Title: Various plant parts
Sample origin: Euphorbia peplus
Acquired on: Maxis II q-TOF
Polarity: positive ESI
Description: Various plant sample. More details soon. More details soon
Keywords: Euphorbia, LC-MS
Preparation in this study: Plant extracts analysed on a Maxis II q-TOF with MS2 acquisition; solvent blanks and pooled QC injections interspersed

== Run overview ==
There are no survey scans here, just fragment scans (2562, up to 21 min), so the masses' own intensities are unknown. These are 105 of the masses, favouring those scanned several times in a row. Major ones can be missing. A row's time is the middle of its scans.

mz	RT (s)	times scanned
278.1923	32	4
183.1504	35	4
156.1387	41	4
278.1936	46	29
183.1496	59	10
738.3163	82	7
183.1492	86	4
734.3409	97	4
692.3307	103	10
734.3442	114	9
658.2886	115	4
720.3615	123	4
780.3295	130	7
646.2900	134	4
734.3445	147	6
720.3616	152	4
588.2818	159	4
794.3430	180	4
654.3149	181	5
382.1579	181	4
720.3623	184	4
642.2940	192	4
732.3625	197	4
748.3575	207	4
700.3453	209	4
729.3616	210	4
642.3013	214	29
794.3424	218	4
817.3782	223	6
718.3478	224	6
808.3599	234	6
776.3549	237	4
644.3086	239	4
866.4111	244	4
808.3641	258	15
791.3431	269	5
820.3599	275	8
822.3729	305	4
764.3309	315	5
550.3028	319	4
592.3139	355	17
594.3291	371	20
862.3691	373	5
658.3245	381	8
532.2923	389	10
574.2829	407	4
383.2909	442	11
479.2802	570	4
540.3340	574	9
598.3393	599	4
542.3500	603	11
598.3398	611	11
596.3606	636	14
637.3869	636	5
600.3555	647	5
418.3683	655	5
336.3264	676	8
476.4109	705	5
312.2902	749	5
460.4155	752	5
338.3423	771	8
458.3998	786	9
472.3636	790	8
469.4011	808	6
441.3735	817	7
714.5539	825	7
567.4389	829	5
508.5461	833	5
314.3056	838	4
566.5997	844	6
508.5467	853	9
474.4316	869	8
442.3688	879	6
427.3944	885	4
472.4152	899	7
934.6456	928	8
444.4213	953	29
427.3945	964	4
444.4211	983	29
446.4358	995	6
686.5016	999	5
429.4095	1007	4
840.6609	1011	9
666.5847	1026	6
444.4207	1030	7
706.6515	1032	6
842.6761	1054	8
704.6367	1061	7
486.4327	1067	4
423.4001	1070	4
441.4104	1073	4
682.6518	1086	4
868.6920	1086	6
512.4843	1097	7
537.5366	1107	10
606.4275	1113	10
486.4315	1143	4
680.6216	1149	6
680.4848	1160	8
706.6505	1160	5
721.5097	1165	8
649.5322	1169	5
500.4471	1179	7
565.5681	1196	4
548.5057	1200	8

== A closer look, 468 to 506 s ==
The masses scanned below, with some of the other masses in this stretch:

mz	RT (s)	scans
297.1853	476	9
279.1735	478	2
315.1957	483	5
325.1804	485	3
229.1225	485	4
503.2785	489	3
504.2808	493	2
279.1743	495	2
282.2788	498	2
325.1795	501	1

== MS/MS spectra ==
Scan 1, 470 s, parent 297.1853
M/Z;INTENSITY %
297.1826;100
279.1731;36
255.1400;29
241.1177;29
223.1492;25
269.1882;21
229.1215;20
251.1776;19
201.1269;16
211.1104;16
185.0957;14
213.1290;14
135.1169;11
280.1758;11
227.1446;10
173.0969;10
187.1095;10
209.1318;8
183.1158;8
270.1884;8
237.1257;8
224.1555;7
Composition C20H25O2+; not identified further.
Assigned peaks:
  135.1169 C10H15+
  173.0969 C12H13O+
  183.1158 C14H15+
  185.0957 C13H13O+
  187.1095 C13H15O+
  201.1269 C14H17O+ loss of C6H8O
  209.1318 C16H17+ loss of C4H8O2
  211.1104 C15H15O+ loss of C5H10O
  213.1290 C15H17O+ loss of C5H8O
  223.1492 C17H19+ loss of C3H6O2
  227.1446 C16H19O+ loss of C4H6O
  229.1215 C15H17O2+ loss of C5H8
  237.1257 C17H17O+ loss of C3H8O
  251.1776 C19H23+ loss of CH2O2
  255.1400 C17H19O2+ loss of C3H6
  269.1882 C19H25O+ loss of CO
  279.1731 C20H23O+ loss of H2O
  297.1826 precursor

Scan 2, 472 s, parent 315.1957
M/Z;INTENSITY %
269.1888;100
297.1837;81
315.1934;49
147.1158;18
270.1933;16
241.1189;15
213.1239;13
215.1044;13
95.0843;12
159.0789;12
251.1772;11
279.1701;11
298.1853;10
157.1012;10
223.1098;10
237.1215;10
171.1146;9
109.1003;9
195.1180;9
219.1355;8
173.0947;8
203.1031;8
Composition C20H27O3+; not identified further.
Assigned peaks:
  95.0843 C7H11+
  109.1003 C8H13+
  147.1158 C11H15+
  157.1012 C12H13+
  159.0789 C11H11O+
  171.1146 C13H15+
  173.0947 C12H13O+
  195.1180 C15H15+
  215.1044 C14H15O2+
  219.1355 C14H19O2+ loss of C6H8O
  241.1189 C16H17O2+ loss of C4H10O
  251.1772 C19H23+ loss of CH2O2 + H2O
  269.1888 C19H25O+ loss of CH2O2
  279.1701 C20H23O+ loss of 2 H2O
  297.1837 C20H25O2+ loss of H2O
  315.1934 precursor

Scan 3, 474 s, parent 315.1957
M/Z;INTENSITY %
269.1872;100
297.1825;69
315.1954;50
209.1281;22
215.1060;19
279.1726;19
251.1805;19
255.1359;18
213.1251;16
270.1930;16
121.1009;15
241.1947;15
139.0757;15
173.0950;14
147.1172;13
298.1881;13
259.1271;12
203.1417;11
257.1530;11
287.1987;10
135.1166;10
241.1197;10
Composition C20H27O3+; not identified further.
Assigned peaks:
  121.1009 C9H13+
  135.1166 C10H15+
  139.0757 C8H11O2+
  147.1172 C11H15+
  173.0950 C12H13O+
  203.1417 C14H19O+
  213.1251 C15H17O+
  215.1060 C14H15O2+
  241.1197 C16H17O2+ loss of C4H10O
  241.1947 C18H25+ loss of C2H2O3
  251.1805 C19H23+ loss of CH2O2 + H2O
  255.1359 C17H19O2+ loss of C3H8O
  257.1530 C17H21O2+ loss of C3H6O
  269.1872 C19H25O+ loss of CH2O2
  279.1726 C20H23O+ loss of 2 H2O
  287.1987 C19H27O2+ loss of CO
  297.1825 C20H25O2+ loss of H2O
  315.1954 precursor

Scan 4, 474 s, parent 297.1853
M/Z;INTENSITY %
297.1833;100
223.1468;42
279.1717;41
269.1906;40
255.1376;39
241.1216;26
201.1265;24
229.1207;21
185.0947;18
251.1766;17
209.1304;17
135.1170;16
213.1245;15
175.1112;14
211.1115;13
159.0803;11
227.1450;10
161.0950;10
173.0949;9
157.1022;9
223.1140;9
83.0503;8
Composition C20H25O2+; not identified further.
Assigned peaks:
  83.0503 C5H7O+
  135.1170 C10H15+
  157.1022 C12H13+
  159.0803 C11H11O+
  161.0950 C11H13O+
  173.0949 C12H13O+
  175.1112 C12H15O+
  185.0947 C13H13O+
  201.1265 C14H17O+ loss of C6H8O
  209.1304 C16H17+ loss of C4H8O2
  211.1115 C15H15O+ loss of C5H10O
  213.1245 C15H17O+ loss of C5H8O
  223.1468 C17H19+ loss of C3H6O2
  227.1450 C16H19O+ loss of C4H6O
  229.1207 C15H17O2+ loss of C5H8
  241.1216 C16H17O2+ loss of C4H8
  251.1766 C19H23+ loss of CH2O2
  255.1376 C17H19O2+ loss of C3H6
  269.1906 C19H25O+ loss of CO
  279.1717 C20H23O+ loss of H2O
  297.1833 precursor

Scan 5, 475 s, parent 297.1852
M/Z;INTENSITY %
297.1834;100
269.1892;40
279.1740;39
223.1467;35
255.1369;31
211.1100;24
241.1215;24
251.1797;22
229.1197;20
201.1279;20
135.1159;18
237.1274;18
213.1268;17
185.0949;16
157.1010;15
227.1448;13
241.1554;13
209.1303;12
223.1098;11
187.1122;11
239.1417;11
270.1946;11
Composition C20H25O2+; not identified further.
Assigned peaks:
  135.1159 C10H15+
  157.1010 C12H13+
  185.0949 C13H13O+
  187.1122 C13H15O+
  201.1279 C14H17O+ loss of C6H8O
  209.1303 C16H17+ loss of C4H8O2
  211.1100 C15H15O+ loss of C5H10O
  213.1268 C15H17O+ loss of C5H8O
  223.1098 C16H15O+ loss of C4H10O
  223.1467 C17H19+ loss of C3H6O2
  227.1448 C16H19O+ loss of C4H6O
  229.1197 C15H17O2+ loss of C5H8
  237.1274 C17H17O+ loss of C3H8O
  239.1417 C17H19O+ loss of C3H6O
  241.1215 C16H17O2+ loss of C4H8
  241.1554 C17H21O+ loss of C3H4O
  251.1797 C19H23+ loss of CH2O2
  255.1369 C17H19O2+ loss of C3H6
  269.1892 C19H25O+ loss of CO
  279.1740 C20H23O+ loss of H2O
  297.1834 precursor

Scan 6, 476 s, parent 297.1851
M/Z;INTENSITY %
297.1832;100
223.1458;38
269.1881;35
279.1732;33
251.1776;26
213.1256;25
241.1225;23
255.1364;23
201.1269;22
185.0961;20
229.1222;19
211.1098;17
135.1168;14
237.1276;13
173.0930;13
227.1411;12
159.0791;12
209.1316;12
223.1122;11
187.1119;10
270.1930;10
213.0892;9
Composition C20H25O2+; not identified further.
Assigned peaks:
  135.1168 C10H15+
  159.0791 C11H11O+
  185.0961 C13H13O+
  187.1119 C13H15O+
  201.1269 C14H17O+ loss of C6H8O
  209.1316 C16H17+ loss of C4H8O2
  211.1098 C15H15O+ loss of C5H10O
  213.0892 C14H13O2+ loss of C6H12
  213.1256 C15H17O+ loss of C5H8O
  223.1122 C16H15O+ loss of C4H10O
  223.1458 C17H19+ loss of C3H6O2
  227.1411 C16H19O+ loss of C4H6O
  229.1222 C15H17O2+ loss of C5H8
  237.1276 C17H17O+ loss of C3H8O
  241.1225 C16H17O2+ loss of C4H8
  251.1776 C19H23+ loss of CH2O2
  255.1364 C17H19O2+ loss of C3H6
  269.1881 C19H25O+ loss of CO
  279.1732 C20H23O+ loss of H2O
  297.1832 precursor

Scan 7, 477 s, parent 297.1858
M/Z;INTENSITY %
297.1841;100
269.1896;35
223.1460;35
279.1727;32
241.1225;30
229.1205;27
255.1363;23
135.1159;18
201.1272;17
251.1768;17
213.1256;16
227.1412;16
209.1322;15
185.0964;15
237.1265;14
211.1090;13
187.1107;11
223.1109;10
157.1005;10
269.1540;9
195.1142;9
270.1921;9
Composition C20H25O2+; not identified further.
Assigned peaks:
  135.1159 C10H15+
  157.1005 C12H13+
  185.0964 C13H13O+
  187.1107 C13H15O+
  195.1142 C15H15+
  201.1272 C14H17O+ loss of C6H8O
  209.1322 C16H17+ loss of C4H8O2
  211.1090 C15H15O+ loss of C5H10O
  213.1256 C15H17O+ loss of C5H8O
  223.1109 C16H15O+ loss of C4H10O
  223.1460 C17H19+ loss of C3H6O2
  227.1412 C16H19O+ loss of C4H6O
  229.1205 C15H17O2+ loss of C5H8
  237.1265 C17H17O+ loss of C3H8O
  241.1225 C16H17O2+ loss of C4H8
  251.1768 C19H23+ loss of CH2O2
  255.1363 C17H19O2+ loss of C3H6
  269.1540 C18H21O2+ loss of C2H4
  269.1896 C19H25O+ loss of CO
  279.1727 C20H23O+ loss of H2O
  297.1841 precursor

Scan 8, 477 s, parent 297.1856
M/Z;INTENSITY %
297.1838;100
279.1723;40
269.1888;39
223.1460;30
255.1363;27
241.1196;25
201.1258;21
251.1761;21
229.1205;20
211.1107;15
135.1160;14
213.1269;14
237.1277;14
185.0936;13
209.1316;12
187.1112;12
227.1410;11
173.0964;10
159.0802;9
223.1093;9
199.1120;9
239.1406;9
Composition C20H25O2+; not identified further.
Assigned peaks:
  135.1160 C10H15+
  159.0802 C11H11O+
  173.0964 C12H13O+
  185.0936 C13H13O+
  187.1112 C13H15O+
  199.1120 C14H15O+ loss of C6H10O
  201.1258 C14H17O+ loss of C6H8O
  209.1316 C16H17+ loss of C4H8O2
  211.1107 C15H15O+ loss of C5H10O
  213.1269 C15H17O+ loss of C5H8O
  223.1093 C16H15O+ loss of C4H10O
  223.1460 C17H19+ loss of C3H6O2
  227.1410 C16H19O+ loss of C4H6O
  229.1205 C15H17O2+ loss of C5H8
  237.1277 C17H17O+ loss of C3H8O
  239.1406 C17H19O+ loss of C3H6O
  241.1196 C16H17O2+ loss of C4H8
  251.1761 C19H23+ loss of CH2O2
  255.1363 C17H19O2+ loss of C3H6
  269.1888 C19H25O+ loss of CO
  279.1723 C20H23O+ loss of H2O
  297.1838 precursor

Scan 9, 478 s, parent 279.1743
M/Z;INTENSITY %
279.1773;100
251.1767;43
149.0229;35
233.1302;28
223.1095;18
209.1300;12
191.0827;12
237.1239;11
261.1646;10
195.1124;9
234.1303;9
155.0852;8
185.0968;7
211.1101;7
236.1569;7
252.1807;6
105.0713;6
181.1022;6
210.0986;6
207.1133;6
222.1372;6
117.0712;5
Mass differences fit H2O to 261.1646, CO to 251.1767, C2H6O to 233.1302, C4H8 to 223.1095. Tentative formulas, best first: C12H27N2O3S+, score 0.10.

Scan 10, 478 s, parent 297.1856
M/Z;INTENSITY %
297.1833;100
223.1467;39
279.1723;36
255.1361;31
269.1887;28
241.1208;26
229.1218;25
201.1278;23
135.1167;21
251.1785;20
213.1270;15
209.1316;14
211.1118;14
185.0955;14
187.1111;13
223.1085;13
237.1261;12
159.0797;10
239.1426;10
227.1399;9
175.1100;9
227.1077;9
Composition C20H25O2+; not identified further.
Assigned peaks:
  135.1167 C10H15+
  159.0797 C11H11O+
  175.1100 C12H15O+
  185.0955 C13H13O+
  187.1111 C13H15O+
  201.1278 C14H17O+ loss of C6H8O
  209.1316 C16H17+ loss of C4H8O2
  211.1118 C15H15O+ loss of C5H10O
  213.1270 C15H17O+ loss of C5H8O
  223.1085 C16H15O+ loss of C4H10O
  223.1467 C17H19+ loss of C3H6O2
  227.1077 C15H15O2+ loss of C5H10
  227.1399 C16H19O+ loss of C4H6O
  229.1218 C15H17O2+ loss of C5H8
  237.1261 C17H17O+ loss of C3H8O
  239.1426 C17H19O+ loss of C3H6O
  241.1208 C16H17O2+ loss of C4H8
  251.1785 C19H23+ loss of CH2O2
  255.1361 C17H19O2+ loss of C3H6
  269.1887 C19H25O+ loss of CO
  279.1723 C20H23O+ loss of H2O
  297.1833 precursor

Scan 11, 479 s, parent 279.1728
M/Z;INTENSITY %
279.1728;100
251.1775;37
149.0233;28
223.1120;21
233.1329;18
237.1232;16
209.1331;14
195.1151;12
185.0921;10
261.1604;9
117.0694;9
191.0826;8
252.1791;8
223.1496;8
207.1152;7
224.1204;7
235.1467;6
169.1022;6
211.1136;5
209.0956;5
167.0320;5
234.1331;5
Tentative composition C20H23O+. Possibly formed in the source.
Assigned peaks:
  117.0694 C9H9+
  169.1022 C13H13+
  195.1151 C15H15+ loss of C5H8O
  207.1152 C16H15+ loss of C4H8O
  209.0956 C15H13O+ loss of C5H10
  209.1331 C16H17+ loss of C4H6O
  211.1136 C15H15O+ loss of C5H8
  223.1120 C16H15O+ loss of C4H8
  223.1496 C17H19+ loss of C3H4O
  233.1329 C18H17+ loss of C2H6O
  235.1467 C18H19+ loss of C2H4O
  251.1775 C19H23+ loss of CO
  261.1604 C20H21+ loss of H2O
  279.1728 precursor

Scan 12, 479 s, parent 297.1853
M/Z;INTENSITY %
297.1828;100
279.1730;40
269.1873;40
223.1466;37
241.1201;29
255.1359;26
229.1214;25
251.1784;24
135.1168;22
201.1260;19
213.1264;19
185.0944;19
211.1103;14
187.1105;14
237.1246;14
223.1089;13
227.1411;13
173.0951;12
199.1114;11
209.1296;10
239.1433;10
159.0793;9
Composition C20H25O2+; not identified further.
Assigned peaks:
  135.1168 C10H15+
  159.0793 C11H11O+
  173.0951 C12H13O+
  185.0944 C13H13O+
  187.1105 C13H15O+
  199.1114 C14H15O+ loss of C6H10O
  201.1260 C14H17O+ loss of C6H8O
  209.1296 C16H17+ loss of C4H8O2
  211.1103 C15H15O+ loss of C5H10O
  213.1264 C15H17O+ loss of C5H8O
  223.1089 C16H15O+ loss of C4H10O
  223.1466 C17H19+ loss of C3H6O2
  227.1411 C16H19O+ loss of C4H6O
  229.1214 C15H17O2+ loss of C5H8
  237.1246 C17H17O+ loss of C3H8O
  239.1433 C17H19O+ loss of C3H6O
  241.1201 C16H17O2+ loss of C4H8
  251.1784 C19H23+ loss of CH2O2
  255.1359 C17H19O2+ loss of C3H6
  269.1873 C19H25O+ loss of CO
  279.1730 C20H23O+ loss of H2O
  297.1828 precursor

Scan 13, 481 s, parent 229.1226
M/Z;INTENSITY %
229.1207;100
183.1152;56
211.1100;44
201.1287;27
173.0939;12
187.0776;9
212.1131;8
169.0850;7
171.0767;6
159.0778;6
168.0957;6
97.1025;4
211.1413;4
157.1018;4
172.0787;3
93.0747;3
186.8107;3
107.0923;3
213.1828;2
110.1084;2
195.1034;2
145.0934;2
Composition C15H17O2+; not identified further.
Assigned peaks:
  97.1025 C7H13+
  157.1018 C12H13+ loss of C3H4O2
  173.0939 C12H13O+ loss of C3H4O
  183.1152 C14H15+ loss of CH2O2
  201.1287 C14H17O+ loss of CO
  211.1100 C15H15O+ loss of H2O
  229.1207 precursor
Ranked candidates for C15H18O3 [M+H-H2O]+:
  Irofulven, CC1=C(CO)C2=C(C)C3(CC3)C(C)(O)C(=O)C2=C1: 0.11
  other: 0.89

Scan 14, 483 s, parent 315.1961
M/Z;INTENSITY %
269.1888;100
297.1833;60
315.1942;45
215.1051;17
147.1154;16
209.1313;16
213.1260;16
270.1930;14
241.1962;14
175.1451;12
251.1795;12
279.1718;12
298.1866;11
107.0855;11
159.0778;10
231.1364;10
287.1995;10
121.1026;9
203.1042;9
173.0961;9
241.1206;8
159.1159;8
Composition C20H27O3+; not identified further.
Assigned peaks:
  107.0855 C8H11+
  121.1026 C9H13+
  147.1154 C11H15+
  159.1159 C12H15+
  173.0961 C12H13O+
  203.1042 C13H15O2+
  209.1313 C16H17+
  213.1260 C15H17O+
  215.1051 C14H15O2+
  231.1364 C15H19O2+ loss of C5H8O
  241.1206 C16H17O2+ loss of C4H10O
  241.1962 C18H25+ loss of C2H2O3
  251.1795 C19H23+ loss of CH2O2 + H2O
  269.1888 C19H25O+ loss of CH2O2
  279.1718 C20H23O+ loss of 2 H2O
  287.1995 C19H27O2+ loss of CO
  297.1833 C20H25O2+ loss of H2O
  315.1942 precursor

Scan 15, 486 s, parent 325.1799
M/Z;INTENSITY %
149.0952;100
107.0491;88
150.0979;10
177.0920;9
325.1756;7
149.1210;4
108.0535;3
Tentative formulas, best first: C13H29N2O5S+, score 0.11.

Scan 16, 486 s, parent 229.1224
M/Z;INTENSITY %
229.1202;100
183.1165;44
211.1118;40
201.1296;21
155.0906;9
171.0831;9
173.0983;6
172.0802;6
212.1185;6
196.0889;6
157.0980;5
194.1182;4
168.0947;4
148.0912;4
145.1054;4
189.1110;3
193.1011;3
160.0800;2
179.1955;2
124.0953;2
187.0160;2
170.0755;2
Likely formula C15H16O2 ([M+H]+, ion C15H17O2+).
Assigned peaks:
  183.1165 C14H15+ loss of CH2O2
  193.1011 C15H13+ loss of 2 H2O
  211.1118 C15H15O+ loss of H2O
  229.1202 precursor

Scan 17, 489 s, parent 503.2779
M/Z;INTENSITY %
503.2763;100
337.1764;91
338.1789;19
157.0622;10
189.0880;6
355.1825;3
Likely formula C30H40O5 ([M+Na]+, ion C30H40NaO5+). Likely class: Prenol lipids.
Assigned peaks:
  157.0622 C9H10NaO+
  189.0880 C10H14NaO2+
  503.2763 precursor

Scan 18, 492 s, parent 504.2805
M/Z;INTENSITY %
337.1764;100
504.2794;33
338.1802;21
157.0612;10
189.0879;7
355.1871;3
Tentative composition C30H40NaO5+. The selected precursor is its M+1 isotope peak.

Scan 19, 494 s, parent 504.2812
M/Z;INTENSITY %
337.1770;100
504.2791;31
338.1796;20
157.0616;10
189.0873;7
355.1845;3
Tentative composition C30H40NaO5+. The selected precursor is its M+1 isotope peak.

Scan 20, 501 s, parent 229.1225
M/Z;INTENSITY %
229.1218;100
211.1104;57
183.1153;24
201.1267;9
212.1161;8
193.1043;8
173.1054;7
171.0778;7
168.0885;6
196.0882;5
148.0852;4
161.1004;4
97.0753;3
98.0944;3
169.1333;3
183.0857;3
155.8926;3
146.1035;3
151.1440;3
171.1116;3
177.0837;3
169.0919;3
Likely formula C15H16O2 ([M+H]+, ion C15H17O2+).
Assigned peaks:
  183.1153 C14H15+ loss of CH2O2
  201.1267 C14H17O+ loss of CO
  211.1104 C15H15O+ loss of H2O
  229.1218 precursor
Ranked candidates:
  Irofulven, CC1=C(CO)C2=C(C)C3(CC3)C(C)(O)C(=O)C2=C1 as [M+H-H2O]+: 0.10
  1-(1-hydroxy-3,6,7-trimethylnaphthalen-2-yl)ethanone, CC(=O)c1c(C)cc2cc(C)c(C)cc2c1O as [M+H]+: 0.03
  CC1=CC(=CC#CCCO)C(=O)C(C)(O)C12CC2 as [M+H-H2O]+: 0.03
  other: 0.84

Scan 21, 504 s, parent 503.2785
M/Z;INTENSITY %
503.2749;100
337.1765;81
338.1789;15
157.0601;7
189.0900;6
Likely formula C30H40O5 ([M+Na]+, ion C30H40NaO5+). Likely class: Prenol lipids.
Assigned peaks:
  157.0601 C9H10NaO+
  503.2749 precursor

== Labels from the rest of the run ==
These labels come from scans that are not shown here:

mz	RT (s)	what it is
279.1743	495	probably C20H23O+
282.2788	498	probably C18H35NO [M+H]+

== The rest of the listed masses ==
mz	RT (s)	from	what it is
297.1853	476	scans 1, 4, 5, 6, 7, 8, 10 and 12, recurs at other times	C20H25O2+ (perhaps background, or a peak's tail)
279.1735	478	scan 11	tentatively C20H23O+
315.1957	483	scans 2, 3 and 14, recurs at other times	C20H27O3+ (perhaps background, or a peak's tail)
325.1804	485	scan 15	unknown
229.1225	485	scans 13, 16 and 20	probably C15H16O2 [M+H]+
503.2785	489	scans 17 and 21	probably C30H40O5 [M+Na]+
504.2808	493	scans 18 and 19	perhaps an isotope peak of C30H40NaO5+
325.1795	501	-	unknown